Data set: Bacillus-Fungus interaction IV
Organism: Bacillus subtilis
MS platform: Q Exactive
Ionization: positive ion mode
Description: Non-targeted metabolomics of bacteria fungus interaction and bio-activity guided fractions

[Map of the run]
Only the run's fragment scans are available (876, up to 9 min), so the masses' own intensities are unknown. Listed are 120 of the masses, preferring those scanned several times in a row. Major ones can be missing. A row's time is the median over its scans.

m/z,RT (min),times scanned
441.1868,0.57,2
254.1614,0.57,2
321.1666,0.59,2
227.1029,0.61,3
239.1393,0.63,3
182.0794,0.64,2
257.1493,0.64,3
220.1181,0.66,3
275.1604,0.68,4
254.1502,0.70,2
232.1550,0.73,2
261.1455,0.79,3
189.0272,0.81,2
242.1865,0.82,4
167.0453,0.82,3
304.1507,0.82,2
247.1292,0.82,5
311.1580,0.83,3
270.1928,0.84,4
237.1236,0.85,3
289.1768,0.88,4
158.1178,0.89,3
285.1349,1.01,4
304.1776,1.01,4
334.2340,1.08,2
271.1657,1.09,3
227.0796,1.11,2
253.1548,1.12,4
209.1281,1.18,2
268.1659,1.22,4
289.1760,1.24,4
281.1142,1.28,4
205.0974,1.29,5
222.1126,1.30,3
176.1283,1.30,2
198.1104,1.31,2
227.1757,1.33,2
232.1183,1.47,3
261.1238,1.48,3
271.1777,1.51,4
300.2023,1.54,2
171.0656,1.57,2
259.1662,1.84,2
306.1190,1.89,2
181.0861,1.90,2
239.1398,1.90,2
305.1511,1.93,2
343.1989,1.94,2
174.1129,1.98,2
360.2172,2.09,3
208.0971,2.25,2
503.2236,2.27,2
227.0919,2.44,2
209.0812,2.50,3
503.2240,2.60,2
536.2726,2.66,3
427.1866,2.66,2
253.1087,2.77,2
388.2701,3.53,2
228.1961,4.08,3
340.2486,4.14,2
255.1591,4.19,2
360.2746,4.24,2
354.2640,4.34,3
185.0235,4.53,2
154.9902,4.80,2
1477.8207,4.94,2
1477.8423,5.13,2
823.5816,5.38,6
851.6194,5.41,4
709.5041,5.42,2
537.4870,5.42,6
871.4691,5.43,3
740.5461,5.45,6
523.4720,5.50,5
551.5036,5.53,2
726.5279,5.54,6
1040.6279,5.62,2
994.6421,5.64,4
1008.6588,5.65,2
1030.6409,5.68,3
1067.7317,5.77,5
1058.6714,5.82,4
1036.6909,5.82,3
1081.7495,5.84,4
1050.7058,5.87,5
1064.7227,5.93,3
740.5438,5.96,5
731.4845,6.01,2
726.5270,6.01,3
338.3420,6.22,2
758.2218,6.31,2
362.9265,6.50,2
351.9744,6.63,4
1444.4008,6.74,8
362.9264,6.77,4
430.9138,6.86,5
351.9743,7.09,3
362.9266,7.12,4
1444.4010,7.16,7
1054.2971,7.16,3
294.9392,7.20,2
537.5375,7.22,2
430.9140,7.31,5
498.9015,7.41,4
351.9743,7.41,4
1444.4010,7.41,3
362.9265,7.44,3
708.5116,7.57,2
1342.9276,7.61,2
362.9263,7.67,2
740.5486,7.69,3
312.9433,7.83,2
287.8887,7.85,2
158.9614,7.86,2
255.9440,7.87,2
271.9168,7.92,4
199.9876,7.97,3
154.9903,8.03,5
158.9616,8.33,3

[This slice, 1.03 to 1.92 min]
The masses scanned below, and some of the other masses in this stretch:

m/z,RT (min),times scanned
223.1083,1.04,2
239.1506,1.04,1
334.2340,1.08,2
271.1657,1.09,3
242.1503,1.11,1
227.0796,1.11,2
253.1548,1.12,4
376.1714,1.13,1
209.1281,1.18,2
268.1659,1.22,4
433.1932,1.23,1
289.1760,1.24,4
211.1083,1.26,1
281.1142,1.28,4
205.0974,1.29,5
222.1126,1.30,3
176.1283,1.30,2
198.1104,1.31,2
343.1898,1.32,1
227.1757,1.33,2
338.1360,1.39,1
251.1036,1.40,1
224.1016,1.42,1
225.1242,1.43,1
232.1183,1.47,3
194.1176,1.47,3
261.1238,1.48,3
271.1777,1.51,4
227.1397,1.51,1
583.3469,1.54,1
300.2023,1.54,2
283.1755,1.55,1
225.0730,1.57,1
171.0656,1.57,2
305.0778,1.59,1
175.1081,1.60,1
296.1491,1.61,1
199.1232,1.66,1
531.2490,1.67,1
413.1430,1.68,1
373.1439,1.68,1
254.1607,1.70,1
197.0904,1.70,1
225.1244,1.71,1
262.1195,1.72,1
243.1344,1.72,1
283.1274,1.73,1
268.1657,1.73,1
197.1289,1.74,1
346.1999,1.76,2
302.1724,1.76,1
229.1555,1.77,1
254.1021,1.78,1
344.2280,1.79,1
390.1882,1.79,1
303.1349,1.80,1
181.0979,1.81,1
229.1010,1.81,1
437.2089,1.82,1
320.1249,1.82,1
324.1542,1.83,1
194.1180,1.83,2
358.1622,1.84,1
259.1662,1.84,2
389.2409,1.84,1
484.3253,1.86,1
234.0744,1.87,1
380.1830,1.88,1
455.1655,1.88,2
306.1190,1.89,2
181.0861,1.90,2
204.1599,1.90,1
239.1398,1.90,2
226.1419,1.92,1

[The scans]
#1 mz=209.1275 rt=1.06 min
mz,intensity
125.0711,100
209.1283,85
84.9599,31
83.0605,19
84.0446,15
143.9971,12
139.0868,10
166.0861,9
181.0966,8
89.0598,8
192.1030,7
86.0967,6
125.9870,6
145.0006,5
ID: The ion is C11H17N2O2+.
Peaks: 83.0605 C4H7N2+ loss of C7H10O2; 84.0446 C4H6NO+ loss of C7H11NO; 86.0967 C5H12N+ loss of C6H5NO2; 125.0711 C6H9N2O+ loss of C5H8O; 139.0868 C7H11N2O+ loss of C4H6O; 166.0861 C9H12NO2+ loss of C2H5N; 181.0966 C9H13N2O2+ loss of C2H4; 192.1030 C11H14NO2+ loss of NH3; 209.1283 C11H17N2O2+ (precursor)

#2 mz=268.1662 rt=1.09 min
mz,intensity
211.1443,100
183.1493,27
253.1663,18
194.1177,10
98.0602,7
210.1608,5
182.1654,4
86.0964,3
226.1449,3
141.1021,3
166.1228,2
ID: Tentative composition C13H22N3O3+. This ion alone may not settle the call.
Peaks: 98.0602 C5H8NO+ loss of C8H14N2O2; 183.1493 C10H19N2O+ loss of C3H3NO2; 194.1177 C11H16NO2+ loss of C2H6N2O; 210.1608 C11H20N3O+ loss of C2H2O2; 211.1443 C11H19N2O2+ loss of C2H3NO

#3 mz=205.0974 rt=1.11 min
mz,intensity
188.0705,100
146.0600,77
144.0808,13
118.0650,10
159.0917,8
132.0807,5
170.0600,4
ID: [M+H]+ of Tryptophan (C11H12N2O2); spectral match. NC(Cc1c[nH]c2ccccc12)C(=O)O Alternative with the same formula: O=C(O)CNCc1c[nH]c2ccccc12. Class: Organoheterocyclic compounds > Indoles and derivatives.
Peaks: 118.0650 C8H8N+ loss of C3H5NO2; 132.0807 C9H10N+ loss of C2H3NO2; 144.0808 C10H10N+ loss of CH3NO2; 146.0600 C9H8NO+ loss of C2H5NO; 159.0917 C10H11N2+ loss of CH2O2; 170.0600 C11H8NO+ loss of H2O + NH3; 188.0705 C11H10NO2+ loss of NH3

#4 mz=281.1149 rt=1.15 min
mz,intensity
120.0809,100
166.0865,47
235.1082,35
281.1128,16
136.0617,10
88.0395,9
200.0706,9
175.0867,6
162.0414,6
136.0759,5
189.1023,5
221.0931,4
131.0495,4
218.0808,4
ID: Formula C13H16N2O5, ion [M+H]+. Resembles Asp-Phe (c1cccc(CC(N=C(O)C(N)CC(=O)O)C(=O)O)c1) but not peak for peak; possibly an isomer. (Organic acids and derivatives / Carboxylic acids and derivatives).
Peaks: 88.0395 C3H6NO2+ loss of C10H11NO3; 120.0809 C8H10N+ loss of C5H7NO5; 131.0495 C9H7O+ loss of C4H10N2O4; 166.0865 C9H12NO2+ loss of C4H5NO3; 175.0867 C10H11N2O+ loss of C3H6O4; 189.1023 C11H13N2O+ loss of C2H4O4; 200.0706 C12H10NO2+; 218.0808 C12H12NO3+ loss of CH5NO2; 221.0931 C11H13N2O3+ loss of C2H4O2; 235.1082 C12H15N2O3+ loss of CH2O2; 281.1128 C13H17N2O5+ (precursor)

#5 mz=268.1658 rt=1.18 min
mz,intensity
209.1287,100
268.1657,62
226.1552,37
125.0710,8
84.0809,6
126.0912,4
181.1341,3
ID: Likely formula C13H21N3O3 ([M+H]+, ion C13H22N3O3+).
Possible structures for C13H21N3O3 [M+H]+ (probability): CC(=O)NCCCCC1NC(=O)C2CCCN2C1=O (in silico) 21%; not listed 79%
Peaks: 84.0809 C5H10N+ loss of C8H12N2O3; 125.0710 C6H9N2O+ loss of C7H13NO2; 209.1287 C11H17N2O2+ loss of C2H5NO; 226.1552 C11H20N3O2+ loss of C2H2O; 268.1657 C13H22N3O3+ (precursor)

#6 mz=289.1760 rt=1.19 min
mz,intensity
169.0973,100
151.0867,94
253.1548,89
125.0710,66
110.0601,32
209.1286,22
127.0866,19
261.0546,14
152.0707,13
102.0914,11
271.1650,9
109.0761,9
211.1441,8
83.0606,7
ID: Likely formula C13H24N2O5 ([M+H]+, ion C13H25N2O5+).
Peaks: 83.0606 C4H7N2+; 102.0914 C5H12NO+ loss of C8H13NO4; 109.0761 C6H9N2+ loss of C7H16O5; 110.0601 C6H8NO+ loss of C7H17NO4; 125.0710 C6H9N2O+ loss of C7H16O4; 127.0866 C6H11N2O+ loss of C7H14O4; 151.0867 C8H11N2O+; 152.0707 C8H10NO2+; 169.0973 C8H13N2O2+ loss of C5H12O3; 209.1286 C11H17N2O2+; 211.1441 C11H19N2O2+ loss of C2H6O3; 253.1548 C13H21N2O3+ loss of 2 H2O; 271.1650 C13H23N2O4+ loss of H2O

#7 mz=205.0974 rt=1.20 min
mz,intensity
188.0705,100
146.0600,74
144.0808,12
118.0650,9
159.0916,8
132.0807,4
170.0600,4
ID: [M+H]+, C11H12N2O2, [nH]1cc(CC(N)C(=O)O)c2ccccc12, Tryptophan [level 2] Alternative with the same formula: O=C(O)CNCc1c[nH]c2ccccc12. (Indoles and derivatives).
Peaks: 118.0650 C8H8N+ loss of C3H5NO2; 132.0807 C9H10N+ loss of C2H3NO2; 144.0808 C10H10N+ loss of CH3NO2; 146.0600 C9H8NO+ loss of C2H5NO; 159.0916 C10H11N2+ loss of CH2O2; 170.0600 C11H8NO+ loss of H2O + NH3; 188.0705 C11H10NO2+ loss of NH3

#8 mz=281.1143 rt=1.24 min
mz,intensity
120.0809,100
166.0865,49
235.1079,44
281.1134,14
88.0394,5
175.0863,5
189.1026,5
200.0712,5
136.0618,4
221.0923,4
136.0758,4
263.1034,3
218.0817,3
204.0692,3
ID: Putatively Asp-Phe (C13H16N2O5, [M+H]+): C(C(=O)O)C(N)C(O)=NC(Cc1ccccc1)C(=O)O. Belongs to Organic acids and derivatives > Carboxylic acids and derivatives.
Peaks: 88.0394 C3H6NO2+ loss of C10H11NO3; 120.0809 C8H10N+ phenylalanine immonium; 166.0865 C9H12NO2+ loss of C4H5NO3; 175.0863 C10H11N2O+ loss of C3H6O4; 189.1026 C11H13N2O+ loss of C2H4O4; 200.0712 C12H10NO2+; 218.0817 C12H12NO3+ loss of CH5NO2; 221.0923 C11H13N2O3+ (*C(N)C(O)=NC(Cc1ccccc1)C(=O)O); 235.1079 C12H15N2O3+ loss of CH2O2; 263.1034 C13H15N2O4+ loss of H2O; 281.1134 C13H17N2O5+ (precursor)

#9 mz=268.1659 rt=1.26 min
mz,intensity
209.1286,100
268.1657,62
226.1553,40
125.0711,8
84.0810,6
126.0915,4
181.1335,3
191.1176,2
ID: Likely formula C13H21N3O3 ([M+H]+, ion C13H22N3O3+).
Possible structures for C13H21N3O3 [M+H]+ (probability): CC(=O)NCCCCC1NC(=O)C2CCCN2C1=O (in silico) 21%; not listed 79%
Peaks: 84.0810 C5H10N+ loss of C8H12N2O3; 125.0711 C6H9N2O+ loss of C7H13NO2; 209.1286 C11H17N2O2+ loss of C2H5NO; 226.1553 C11H20N3O2+ loss of C2H2O; 268.1657 C13H22N3O3+ (precursor)

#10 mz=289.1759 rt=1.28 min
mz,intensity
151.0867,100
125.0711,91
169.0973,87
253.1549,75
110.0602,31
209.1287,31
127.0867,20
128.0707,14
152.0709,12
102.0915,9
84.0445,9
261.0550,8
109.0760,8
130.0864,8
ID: Likely formula C13H24N2O5 ([M+H]+, ion C13H25N2O5+).
Peaks: 84.0445 C4H6NO+; 102.0915 C5H12NO+ loss of C8H13NO4; 109.0760 C6H9N2+ loss of C7H16O5; 110.0602 C6H8NO+ loss of C7H17NO4; 125.0711 C6H9N2O+ loss of C7H16O4; 127.0867 C6H11N2O+ loss of C7H14O4; 128.0707 C6H10NO2+ loss of C7H15NO3; 130.0864 C6H12NO2+ loss of C7H13NO3; 151.0867 C8H11N2O+; 152.0709 C8H10NO2+; 169.0973 C8H13N2O2+ loss of C5H12O3; 209.1287 C11H17N2O2+; 253.1549 C13H21N2O3+ loss of 2 H2O

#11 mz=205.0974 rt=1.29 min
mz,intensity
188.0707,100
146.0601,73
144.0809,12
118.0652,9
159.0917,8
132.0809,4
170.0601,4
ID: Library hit: Tryptophan; C11H12N2O2; [M+H]+; NC(Cc1c[nH]c2ccccc12)C(=O)O. Alternative with the same formula: O=C(O)CNCc1c[nH]c2ccccc12. Belongs to Organoheterocyclic compounds > Indoles and derivatives.
Peaks: 118.0652 C8H8N+ loss of C3H5NO2; 132.0809 C9H10N+ loss of C2H3NO2; 144.0809 C10H10N+ loss of CH3NO2; 146.0601 C9H8NO+ loss of C2H5NO; 159.0917 C10H11N2+ loss of CH2O2; 170.0601 C11H8NO+ loss of H2O + NH3; 188.0707 C11H10NO2+ loss of NH3

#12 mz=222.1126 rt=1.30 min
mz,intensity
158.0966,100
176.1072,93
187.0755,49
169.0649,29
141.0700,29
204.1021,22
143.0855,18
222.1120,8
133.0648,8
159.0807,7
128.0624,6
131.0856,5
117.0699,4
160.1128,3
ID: Likely formula C12H15NO3 ([M+H]+, ion C12H16NO3+). Class: Carboxylic acids and derivatives.
Peaks: 131.0856 C10H11+ loss of C2H5NO3; 133.0648 C9H9O+ loss of C3H7NO2; 141.0700 C11H9+; 143.0855 C11H11+ loss of CH5NO3; 158.0966 C11H12N+ loss of CH2O2 + H2O; 159.0807 C11H11O+ loss of CH5NO2; 169.0649 C12H9O+ loss of 2 H2O + NH3; 176.1072 C11H14NO+ loss of CH2O2; 187.0755 C12H11O2+ loss of H2O + NH3; 204.1021 C12H14NO2+ loss of H2O; 222.1120 C12H16NO3+ (precursor)

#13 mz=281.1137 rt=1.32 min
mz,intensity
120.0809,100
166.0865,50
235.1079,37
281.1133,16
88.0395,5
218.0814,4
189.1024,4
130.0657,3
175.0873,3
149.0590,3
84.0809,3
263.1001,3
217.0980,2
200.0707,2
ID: Tentative: Asp-Phe (C13H16N2O5, [M+H]+), NC(CC(=O)O)C(O)=NC(Cc1ccccc1)C(=O)O, or a close isomer.
Peaks: 88.0395 C3H6NO2+ loss of C10H11NO3; 120.0809 C8H10N+ loss of C5H7NO5; 130.0657 C9H8N+ loss of C4H9NO5; 149.0590 C9H9O2+ loss of C4H8N2O3; 166.0865 C9H12NO2+ loss of C4H5NO3; 175.0873 C10H11N2O+ loss of C3H6O4; 200.0707 C12H10NO2+; 217.0980 C12H13N2O2+ loss of CH2O2 + H2O; 235.1079 C12H15N2O3+ loss of CH2O2; 281.1133 C13H17N2O5+ (precursor)

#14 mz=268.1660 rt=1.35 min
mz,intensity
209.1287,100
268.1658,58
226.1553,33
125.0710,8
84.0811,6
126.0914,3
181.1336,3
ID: Likely formula C13H21N3O3 ([M+H]+, ion C13H22N3O3+). Class: Carboxylic acids and derivatives.
Possible structures for C13H21N3O3 [M+H]+ (probability): CC(=O)NCCCCC1NC(=O)C2CCCN2C1=O (in silico) 21%; not listed 79%
Peaks: 84.0811 C5H10N+ loss of C8H12N2O3; 125.0710 C6H9N2O+ loss of C7H13NO2; 209.1287 C11H17N2O2+ loss of C2H5NO; 226.1553 C11H20N3O2+ loss of C2H2O; 268.1658 C13H22N3O3+ (precursor)

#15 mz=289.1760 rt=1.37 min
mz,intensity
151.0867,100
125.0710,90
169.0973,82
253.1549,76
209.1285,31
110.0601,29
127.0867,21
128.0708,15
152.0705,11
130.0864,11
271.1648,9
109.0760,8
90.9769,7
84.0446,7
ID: Likely formula C13H24N2O5 ([M+H]+, ion C13H25N2O5+). Class: Organooxygen compounds.
Peaks: 84.0446 C4H6NO+; 109.0760 C6H9N2+ loss of C7H16O5; 110.0601 C6H8NO+ loss of C7H17NO4; 125.0710 C6H9N2O+ loss of C7H16O4; 127.0867 C6H11N2O+ loss of C7H14O4; 128.0708 C6H10NO2+ loss of C7H15NO3; 130.0864 C6H12NO2+ loss of C7H13NO3; 151.0867 C8H11N2O+; 152.0705 C8H10NO2+; 169.0973 C8H13N2O2+ loss of C5H12O3; 209.1285 C11H17N2O2+; 253.1549 C13H21N2O3+ loss of 2 H2O; 271.1648 C13H23N2O4+ loss of H2O

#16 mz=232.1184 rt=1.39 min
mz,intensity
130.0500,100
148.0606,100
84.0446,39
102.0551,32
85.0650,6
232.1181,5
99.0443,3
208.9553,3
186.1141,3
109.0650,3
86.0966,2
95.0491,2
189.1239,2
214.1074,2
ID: Likely formula C10H17NO5 ([M+H]+, ion C10H18NO5+). Class: Carboxylic acids and derivatives.
Possible structures for C10H17NO5 [M+H]+ (probability): CC(C)CC(=O)NC(CCC(=O)O)C(=O)O 32%; Glu-C5:0, CCCCC(=O)NC(CCC(=O)O)C(=O)O (in silico) 3%; not listed 65%
Peaks: 84.0446 C4H6NO+ loss of C6H12O4; 85.0650 C5H9O+ loss of C5H9NO4; 102.0551 C4H8NO2+ loss of C6H10O3; 130.0500 C5H8NO3+ loss of C5H10O2; 148.0606 C5H10NO4+ loss of C5H8O; 232.1181 C10H18NO5+ (precursor)

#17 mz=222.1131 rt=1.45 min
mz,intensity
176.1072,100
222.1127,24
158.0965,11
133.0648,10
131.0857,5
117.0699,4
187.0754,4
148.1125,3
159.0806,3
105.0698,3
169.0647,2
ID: Likely formula C12H15NO3 ([M+H]+, ion C12H16NO3+).
Peaks: 131.0857 C10H11+ loss of C2H5NO3; 133.0648 C9H9O+ loss of C3H7NO2; 158.0965 C11H12N+ loss of CH2O2 + H2O; 176.1072 C11H14NO+ loss of CH2O2; 222.1127 C12H16NO3+ (precursor)

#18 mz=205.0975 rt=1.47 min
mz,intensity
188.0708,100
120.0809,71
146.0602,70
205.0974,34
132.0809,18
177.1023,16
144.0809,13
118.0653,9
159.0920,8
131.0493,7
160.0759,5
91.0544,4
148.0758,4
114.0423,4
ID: The ion is C11H13N2O2+.
Possible structures for C11H12N2O2 [M+H]+ (probability): O=C1CNC(=O)C(Cc2ccccc2)N1 25%; not listed 75%
Peaks: 91.0544 C7H7+ loss of C4H6N2O2; 118.0653 C8H8N+ loss of C3H5NO2; 120.0809 C8H10N+ loss of C3H3NO2; 131.0493 C9H7O+ loss of C2H6N2O; 132.0809 C9H10N+ loss of C2H3NO2; 144.0809 C10H10N+ loss of CH3NO2; 146.0602 C9H8NO+ loss of C2H5NO; 148.0758 C9H10NO+ loss of C2H3NO; 159.0920 C10H11N2+ loss of CH2O2; 160.0759 C10H10NO+ loss of CH3NO; 177.1023 C10H13N2O+ loss of CO; 188.0708 C11H10NO2+ loss of NH3; 205.0974 C11H13N2O2+ (precursor)

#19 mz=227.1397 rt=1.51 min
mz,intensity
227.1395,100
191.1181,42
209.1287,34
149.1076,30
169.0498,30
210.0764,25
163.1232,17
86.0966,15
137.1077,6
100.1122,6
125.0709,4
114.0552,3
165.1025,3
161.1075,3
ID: Likely formula C11H18N2O3 ([M+H]+, ion C11H19N2O3+).
Peaks: 86.0966 C5H12N+ loss of C6H7NO3; 100.1122 C6H14N+ loss of C5H5NO3; 114.0552 C5H8NO2+ loss of C6H11NO; 125.0709 C6H9N2O+ loss of C5H10O2; 137.1077 C8H13N2+ loss of C3H6O3; 149.1076 C9H13N2+ loss of C2H6O3; 161.1075 C10H13N2+; 163.1232 C10H15N2+ loss of CH2O2 + H2O; 165.1025 C9H13N2O+ loss of C2H6O2; 191.1181 C11H15N2O+ loss of 2 H2O; 209.1287 C11H17N2O2+ loss of H2O; 227.1395 C11H19N2O3+ (precursor)

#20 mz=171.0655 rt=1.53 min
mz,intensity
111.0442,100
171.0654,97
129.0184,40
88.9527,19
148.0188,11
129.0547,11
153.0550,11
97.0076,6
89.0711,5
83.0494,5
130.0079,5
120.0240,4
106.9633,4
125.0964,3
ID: Likely formula C8H10O4 ([M+H]+, ion C8H11O4+).
Possible structures for C8H10O4 [M+H]+ (probability): 3-acetyl-6-methyloxane-2,4-dione, CC(=O)C1C(=O)CC(C)OC1=O 14%; not listed 86%
Peaks: 83.0494 C5H7O+ loss of C3H4O3; 111.0442 C6H7O2+ loss of C2H4O2; 129.0184 C5H5O4+ loss of C3H6; 129.0547 C6H9O3+ loss of C2H2O; 153.0550 C8H9O3+ loss of H2O; 171.0654 C8H11O4+ (precursor)

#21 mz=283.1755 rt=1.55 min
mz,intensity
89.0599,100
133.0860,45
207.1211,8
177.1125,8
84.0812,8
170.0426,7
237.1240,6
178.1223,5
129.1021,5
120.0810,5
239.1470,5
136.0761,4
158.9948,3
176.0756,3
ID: Likely Hexaethylene glycol, OCCOCCOCCOCCOCCOCCO (C12H26O7, [M+H]+). Class: Organooxygen compounds.
Possible structures for C12H26O7 [M+H]+ (probability): Hexaethylene glycol, OCCOCCOCCOCCOCCOCCO 85%; not listed 15%
Peaks: 89.0599 C4H9O2+ (*CCOCCO); 133.0860 C6H13O3+ (*CCOCCOCCO); 177.1125 C8H17O4+ (*CCOCCOCCOCCO)

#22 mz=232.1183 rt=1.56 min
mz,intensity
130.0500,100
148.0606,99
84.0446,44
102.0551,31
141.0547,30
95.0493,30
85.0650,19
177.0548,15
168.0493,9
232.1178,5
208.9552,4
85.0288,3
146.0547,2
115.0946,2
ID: The ion is C10H18NO5+. Class: Carboxylic acids and derivatives.
Peaks: 84.0446 C4H6NO+ loss of C6H12O4; 85.0650 C5H9O+ loss of C5H9NO4; 95.0493 C6H7O+ loss of C4H11NO4; 102.0551 C4H8NO2+ loss of C6H10O3; 130.0500 C5H8NO3+ loss of C5H10O2; 141.0547 C7H9O3+ loss of C3H9NO2; 148.0606 C5H10NO4+ loss of C5H8O; 232.1178 C10H18NO5+ (precursor)

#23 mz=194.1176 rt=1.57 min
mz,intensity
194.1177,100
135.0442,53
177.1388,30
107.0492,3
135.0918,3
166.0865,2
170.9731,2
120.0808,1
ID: The ion is C11H16NO2+.
Peaks: 107.0492 C7H7O+ loss of C4H9NO; 135.0442 C8H7O2+ loss of C3H9N; 166.0865 C9H12NO2+ loss of C2H4; 194.1177 C11H16NO2+ (precursor)

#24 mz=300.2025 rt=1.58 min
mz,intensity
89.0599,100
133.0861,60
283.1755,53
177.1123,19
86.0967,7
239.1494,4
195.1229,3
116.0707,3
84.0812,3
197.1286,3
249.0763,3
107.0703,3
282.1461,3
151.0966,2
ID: Appears at about the same time as scan 21, and together they fit one molecule, C12H26O7, as [M+H]+ there and [M+NH4]+ here. C12H26O7, seen as [M+NH4]+; assigned to Hexaethylene glycol, OCCOCCOCCOCCOCCOCCO. Class: Organooxygen compounds.
Possible structures for C12H26O7 [M+NH4]+ (probability): Hexaethylene glycol, OCCOCCOCCOCCOCCOCCO 93%; not listed 7%
Peaks: 89.0599 C4H9O2+ (*CCOCCO); 133.0861 C6H13O3+ (*CCOCCOCCO); 283.1755 C12H27O7+ loss of NH3

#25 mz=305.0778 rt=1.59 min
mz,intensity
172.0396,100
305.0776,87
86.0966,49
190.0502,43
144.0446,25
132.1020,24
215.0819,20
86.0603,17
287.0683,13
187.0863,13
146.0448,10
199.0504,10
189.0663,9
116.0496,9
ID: Likely formula C14H12N2O6 ([M+H]+, ion C14H13N2O6+). Class: Carboxylic acids and derivatives.
Possible structures for C14H12N2O6 [M+H]+ (probability): 2-(2-oxo-1,2-dihydroquinoline-4-carboxamido)succinic acid, O=C(O)CC(NC(=O)c1cc(O)nc2ccccc12)C(=O)O 17%; not listed 83%
Peaks: 86.0603 C4H8NO+; 116.0496 C8H6N+ loss of C6H7NO6; 144.0446 C9H6NO+ loss of C5H7NO5; 146.0448 C5H8NO4+ loss of C9H5NO2; 172.0396 C10H6NO2+ loss of C4H7NO4; 187.0863 C11H11N2O+ loss of C3H2O5; 189.0663 C10H9N2O2+ loss of C4H4O4; 190.0502 C10H8NO3+ loss of C4H5NO3; 199.0504 C11H7N2O2+ loss of C3H6O4; 215.0819 C12H11N2O2+ loss of C2H2O4; 305.0776 C14H13N2O6+ (precursor)

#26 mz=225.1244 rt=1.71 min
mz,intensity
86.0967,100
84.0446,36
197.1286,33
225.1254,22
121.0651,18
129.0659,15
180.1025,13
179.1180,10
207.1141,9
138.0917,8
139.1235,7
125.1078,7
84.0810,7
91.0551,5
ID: The ion is C11H17N2O3+.
Possible structures (probability): Pyroglutamylleucine, CC(C)CC(NC(=O)C1CCC(=O)N1)C(=O)O as [M+H-H2O]+ 14%; CC(C)CC1NC(=O)C(CCC(=O)O)NC1=O as [M+H-H2O]+ 13%; CC(C)CC1NC(=O)C2CC(=O)CN2C1=O as [M+H]+ (in silico) 3%; not listed 70%
Peaks: 84.0446 C4H6NO+ loss of C7H11NO2; 84.0810 C5H10N+ loss of C6H7NO3; 86.0967 C5H12N+ loss of C6H5NO3; 91.0551 C7H7+ loss of C4H10N2O3; 121.0651 C8H9O+ loss of C3H8N2O2; 125.1078 C7H13N2+ loss of C4H4O3; 129.0659 C5H9N2O2+ loss of C6H8O; 138.0917 C8H12NO+ loss of C3H5NO2; 139.1235 C8H15N2+ loss of C3H2O3; 179.1180 C10H15N2O+ loss of CH2O2; 180.1025 C10H14NO2+ loss of CH3NO; 197.1286 C10H17N2O2+ loss of CO; 207.1141 C11H15N2O2+ loss of H2O; 225.1254 C11H17N2O3+ (precursor)

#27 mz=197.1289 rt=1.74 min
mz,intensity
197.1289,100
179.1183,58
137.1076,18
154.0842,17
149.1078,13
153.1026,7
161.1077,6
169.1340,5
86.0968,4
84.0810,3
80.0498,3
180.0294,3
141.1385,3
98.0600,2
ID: The ion is C10H17N2O2+.
Peaks: 80.0498 C5H6N+ loss of C5H11NO2; 84.0810 C5H10N+ loss of C5H7NO2; 86.0968 C5H12N+ loss of C5H5NO2; 98.0600 C5H8NO+ loss of C5H9NO; 137.1076 C8H13N2+ loss of C2H4O2; 141.1385 C8H17N2+ loss of C2O2; 149.1078 C9H13N2+ loss of CH4O2; 153.1026 C8H13N2O+ loss of C2H4O; 161.1077 C10H13N2+ loss of 2 H2O; 169.1340 C9H17N2O+ loss of CO; 179.1183 C10H15N2O+ loss of H2O; 197.1289 C10H17N2O2+ (precursor)

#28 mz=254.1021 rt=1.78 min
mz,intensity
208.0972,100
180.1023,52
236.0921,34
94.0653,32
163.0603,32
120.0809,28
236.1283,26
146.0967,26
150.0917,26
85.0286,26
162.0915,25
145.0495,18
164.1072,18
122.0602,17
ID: Likely formula C12H15NO5 ([M+H]+, ion C12H16NO5+).
Possible structures for C12H15NO5 [M+H]+ (probability): O=Cc1ccc(CO)n1CCCCC(=O)C(=O)O (in silico) 7%; 2-(2-formylpyrrol-1-yl)heptanedioic acid, O=Cc1cccn1C(CCCCC(=O)O)C(=O)O 4%; not listed 89%
Peaks: 85.0286 C4H5O2+ loss of C8H11NO3; 94.0653 C6H8N+ loss of C6H8O5; 120.0809 C8H10N+ loss of C4H6O5; 122.0602 C7H8NO+ loss of C5H8O4; 145.0495 C6H9O4+ loss of C6H7NO; 146.0967 C10H12N+ loss of C2H4O5; 150.0917 C9H12NO+ loss of C3H4O4; 162.0915 C10H12NO+ loss of C2H4O4; 163.0603 C6H11O5+ loss of C6H5N; 164.1072 C10H14NO+ loss of C2H2O4; 180.1023 C10H14NO2+ loss of C2H2O3; 208.0972 C11H14NO3+ loss of CH2O2; 236.0921 C12H14NO4+ loss of H2O

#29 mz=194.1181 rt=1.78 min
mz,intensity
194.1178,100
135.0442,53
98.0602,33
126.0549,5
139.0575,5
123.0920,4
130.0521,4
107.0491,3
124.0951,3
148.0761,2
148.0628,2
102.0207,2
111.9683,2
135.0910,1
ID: Likely formula C11H15NO2 ([M+H]+, ion C11H16NO2+).
Peaks: 98.0602 C5H8NO+ loss of C6H8O; 107.0491 C7H7O+ loss of C4H9NO; 126.0549 C6H8NO2+ loss of C5H8; 135.0442 C8H7O2+ loss of C3H9N; 148.0761 C9H10NO+ loss of C2H6O; 194.1178 C11H16NO2+ (precursor)

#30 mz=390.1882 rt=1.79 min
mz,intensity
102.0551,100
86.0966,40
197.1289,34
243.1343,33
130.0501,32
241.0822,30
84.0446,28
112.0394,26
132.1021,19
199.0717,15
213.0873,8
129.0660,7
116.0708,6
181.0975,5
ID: Likely formula C16H27N3O8 ([M+H]+, ion C16H28N3O8+).
Peaks: 84.0446 C4H6NO+; 86.0966 C5H12N+; 102.0551 C4H8NO2+; 112.0394 C5H6NO2+; 116.0708 C5H10NO2+; 129.0660 C5H9N2O2+; 130.0501 C5H8NO3+; 132.1021 C6H14NO2+; 181.0975 C9H13N2O2+; 197.1289 C10H17N2O2+ loss of C6H11NO6; 199.0717 C8H11N2O4+ loss of C8H17NO4; 213.0873 C9H13N2O4+ loss of C7H15NO4; 241.0822 C10H13N2O5+ loss of C6H15NO3; 243.1343 C11H19N2O4+ loss of C5H9NO4

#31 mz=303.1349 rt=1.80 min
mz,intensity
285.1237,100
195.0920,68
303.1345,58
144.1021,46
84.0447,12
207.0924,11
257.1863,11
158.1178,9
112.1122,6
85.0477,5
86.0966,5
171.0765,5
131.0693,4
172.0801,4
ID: Likely formula C16H18N2O4 ([M+H]+, ion C16H19N2O4+).
Possible structures for C16H18N2O4 [M+H]+ (probability): Aspergillspin B, OCC(O)C(O)CC(O)c1nccc2c1[nH]c1ccccc12 53%; not listed 47%
Peaks: 84.0447 C4H6NO+; 86.0966 C5H12N+; 112.1122 C7H14N+ loss of C9H5NO4; 144.1021 C7H14NO2+ loss of C9H5NO2; 171.0765 C7H11N2O3+ loss of C9H8O; 195.0920 C13H11N2+ loss of C3H8O4; 207.0924 C14H11N2+; 285.1237 C16H17N2O3+ loss of H2O; 303.1345 C16H19N2O4+ (precursor)

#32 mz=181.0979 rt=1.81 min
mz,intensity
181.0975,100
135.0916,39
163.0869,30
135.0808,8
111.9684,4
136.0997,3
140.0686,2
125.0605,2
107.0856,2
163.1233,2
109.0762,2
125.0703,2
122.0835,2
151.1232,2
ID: The ion is C9H13N2O2+.
Peaks: 107.0856 C8H11+ loss of CH2N2O2; 109.0762 C6H9N2+ loss of C3H4O2; 125.0605 C7H9O2+ loss of C2H4N2; 125.0703 C6H9N2O+ loss of C3H4O; 135.0916 C8H11N2+ loss of CH2O2; 163.0869 C9H11N2O+ loss of H2O; 181.0975 C9H13N2O2+ (precursor)

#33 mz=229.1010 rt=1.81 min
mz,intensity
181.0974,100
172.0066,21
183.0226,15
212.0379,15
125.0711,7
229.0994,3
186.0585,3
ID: Likely formula C10H16N2O2S ([M+H]+, ion C10H17N2O2S+).
Possible structures for C10H16N2O2S [M+H]+ (probability): cyclo(methionylpropyl), CSCCC1NC(=O)C2CCCN2C1=O 34%; not listed 66%
Peaks: 125.0711 C6H9N2O+ loss of C4H8OS; 181.0974 C9H13N2O2+ loss of CH4S; 229.0994 C10H17N2O2S+ (precursor)

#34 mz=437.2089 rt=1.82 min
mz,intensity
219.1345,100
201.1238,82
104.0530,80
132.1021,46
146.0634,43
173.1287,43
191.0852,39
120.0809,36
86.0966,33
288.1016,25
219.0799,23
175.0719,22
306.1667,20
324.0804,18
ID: By mass alone: 173.1287 C8H17N2O2+, 132.1021 C6H14NO2+, 120.0809 C8H10N+, 86.0966 C5H12N+. Possible markers: 120.0809 (phenylalanine immonium), 86.0966 (leucine or isoleucine immonium).

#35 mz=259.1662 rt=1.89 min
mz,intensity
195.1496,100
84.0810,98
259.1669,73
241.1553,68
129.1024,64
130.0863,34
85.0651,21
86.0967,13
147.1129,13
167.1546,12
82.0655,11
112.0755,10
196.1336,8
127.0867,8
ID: Likely formula C12H22N2O4 ([M+H]+, ion C12H23N2O4+). Class: Carboxylic acids and derivatives.
Peaks: 82.0655 C5H8N+ loss of C7H15NO4; 84.0810 C5H10N+ loss of C7H13NO4; 85.0651 C5H9O+ loss of C7H14N2O3; 86.0967 C5H12N+ loss of C7H11NO4; 112.0755 C6H10NO+ loss of C6H13NO3; 127.0867 C6H11N2O+ loss of C6H12O3; 129.1024 C6H13N2O+ loss of C6H10O3; 130.0863 C6H12NO2+ loss of C6H11NO2; 147.1129 C6H15N2O2+ loss of C6H8O2; 167.1546 C10H19N2+ loss of C2H4O4; 195.1496 C11H19N2O+ loss of CH2O2 + H2O; 196.1336 C11H18NO2+ loss of CH5NO2; 241.1553 C12H21N2O3+ loss of H2O; 259.1669 C12H23N2O4+ (precursor)

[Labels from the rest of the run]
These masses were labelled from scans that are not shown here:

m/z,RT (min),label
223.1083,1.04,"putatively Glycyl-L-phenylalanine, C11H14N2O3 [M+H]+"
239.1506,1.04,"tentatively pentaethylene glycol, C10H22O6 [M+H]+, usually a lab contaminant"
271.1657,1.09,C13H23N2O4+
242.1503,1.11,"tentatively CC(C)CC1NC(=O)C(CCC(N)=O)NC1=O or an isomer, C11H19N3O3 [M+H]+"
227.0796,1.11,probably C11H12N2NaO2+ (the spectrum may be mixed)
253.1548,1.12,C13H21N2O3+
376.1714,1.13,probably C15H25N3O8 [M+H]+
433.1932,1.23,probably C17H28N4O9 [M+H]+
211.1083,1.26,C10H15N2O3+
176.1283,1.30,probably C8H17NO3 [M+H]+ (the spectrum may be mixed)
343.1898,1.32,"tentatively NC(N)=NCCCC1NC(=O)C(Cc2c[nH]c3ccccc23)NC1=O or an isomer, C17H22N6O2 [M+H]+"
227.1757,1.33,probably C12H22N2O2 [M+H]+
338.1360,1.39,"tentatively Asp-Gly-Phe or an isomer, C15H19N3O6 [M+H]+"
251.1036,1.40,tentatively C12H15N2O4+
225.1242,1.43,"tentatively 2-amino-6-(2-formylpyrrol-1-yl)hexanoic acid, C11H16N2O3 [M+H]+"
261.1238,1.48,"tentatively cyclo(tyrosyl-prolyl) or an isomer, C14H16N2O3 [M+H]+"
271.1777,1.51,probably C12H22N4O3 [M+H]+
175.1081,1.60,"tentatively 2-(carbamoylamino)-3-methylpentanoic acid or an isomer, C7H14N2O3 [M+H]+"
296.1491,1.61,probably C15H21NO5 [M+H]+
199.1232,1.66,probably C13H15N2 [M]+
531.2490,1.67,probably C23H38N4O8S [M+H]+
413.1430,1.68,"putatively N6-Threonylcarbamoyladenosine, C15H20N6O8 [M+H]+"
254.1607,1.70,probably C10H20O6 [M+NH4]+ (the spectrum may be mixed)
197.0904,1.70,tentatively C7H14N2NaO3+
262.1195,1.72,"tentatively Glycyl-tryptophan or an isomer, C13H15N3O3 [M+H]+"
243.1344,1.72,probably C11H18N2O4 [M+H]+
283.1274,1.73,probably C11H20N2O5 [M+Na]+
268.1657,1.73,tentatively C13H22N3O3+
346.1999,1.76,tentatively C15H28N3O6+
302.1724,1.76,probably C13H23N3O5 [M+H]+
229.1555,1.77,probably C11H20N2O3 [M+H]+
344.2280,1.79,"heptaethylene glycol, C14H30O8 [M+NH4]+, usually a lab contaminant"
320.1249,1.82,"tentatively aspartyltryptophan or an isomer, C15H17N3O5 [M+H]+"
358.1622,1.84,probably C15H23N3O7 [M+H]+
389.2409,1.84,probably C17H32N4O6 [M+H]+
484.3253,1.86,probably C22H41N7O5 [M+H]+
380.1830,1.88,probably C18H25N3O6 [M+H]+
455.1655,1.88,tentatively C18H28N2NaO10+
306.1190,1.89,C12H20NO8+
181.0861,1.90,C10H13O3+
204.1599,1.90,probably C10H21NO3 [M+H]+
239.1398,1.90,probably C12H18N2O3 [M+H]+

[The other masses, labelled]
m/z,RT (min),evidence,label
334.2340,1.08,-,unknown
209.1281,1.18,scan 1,C11H17N2O2+
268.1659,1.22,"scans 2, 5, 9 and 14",probably C13H21N3O3 [M+H]+
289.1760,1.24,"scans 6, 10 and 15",probably C13H24N2O5 [M+H]+
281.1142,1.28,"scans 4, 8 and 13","putatively Asp-Phe, C13H16N2O5 [M+H]+"
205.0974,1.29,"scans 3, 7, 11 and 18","putatively Tryptophan or an isomer, C11H12N2O2 [M+H]+"
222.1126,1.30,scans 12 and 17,probably C12H15NO3 [M+H]+
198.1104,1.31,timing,probably [M+Na]+ of the molecule that gives 176.1283 (C8H17NO3)
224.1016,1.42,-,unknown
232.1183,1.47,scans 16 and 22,probably C10H17NO5 [M+H]+
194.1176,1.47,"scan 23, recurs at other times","C11H16NO2+ (perhaps background, or a peak's tail)"
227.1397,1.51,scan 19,probably C11H18N2O3 [M+H]+
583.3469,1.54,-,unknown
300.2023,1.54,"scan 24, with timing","probably [M+NH4]+ of the molecule that gives 283.1755 (likely Hexaethylene glycol), usually a lab contaminant"
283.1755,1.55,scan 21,"likely Hexaethylene glycol, C12H26O7 [M+H]+, usually a lab contaminant"
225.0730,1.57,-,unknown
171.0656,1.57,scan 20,probably C8H10O4 [M+H]+
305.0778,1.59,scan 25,probably C14H12N2O6 [M+H]+
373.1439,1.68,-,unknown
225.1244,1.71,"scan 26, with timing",probably [M+H-H2O]+ of the molecule that gives 243.1344 (C11H18N2O4)
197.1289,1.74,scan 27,C10H17N2O2+
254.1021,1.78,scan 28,probably C12H15NO5 [M+H]+
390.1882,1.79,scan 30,probably C16H27N3O8 [M+H]+
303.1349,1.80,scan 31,probably C16H18N2O4 [M+H]+
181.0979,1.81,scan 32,C9H13N2O2+
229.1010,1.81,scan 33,probably C10H16N2O2S [M+H]+
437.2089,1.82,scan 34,unknown
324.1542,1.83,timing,probably [M+Na]+ of the molecule that gives 302.1724 (C13H23N3O5)
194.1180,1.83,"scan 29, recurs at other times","probably C11H15NO2 [M+H]+ (perhaps background, or a peak's tail)"
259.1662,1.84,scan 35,probably C12H22N2O4 [M+H]+
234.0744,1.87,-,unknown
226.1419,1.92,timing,probably [M+Na]+ of the molecule that gives 204.1599 (C10H21NO3)

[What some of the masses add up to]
- At 1.30 min, 2 masses probably come from one molecule, C8H17NO3: 176.1283 [M+H]+ and 198.1104 [M+Na]+.
- At 1.55 min, 2 masses probably come from one molecule, likely Hexaethylene glycol (C12H26O7), usually a lab contaminant: 283.1755 [M+H]+ and 300.2023 [M+NH4]+.
- At 1.72 min, 2 masses probably come from one molecule, C11H18N2O4: 243.1344 [M+H]+ and 225.1244 [M+H-H2O]+.
- At 1.76 min, 2 masses probably come from one molecule, C13H23N3O5: 302.1724 [M+H]+ and 324.1542 [M+Na]+.
- At 1.90 min, 2 masses probably come from one molecule, C10H21NO3: 204.1599 [M+H]+ and 226.1419 [M+Na]+.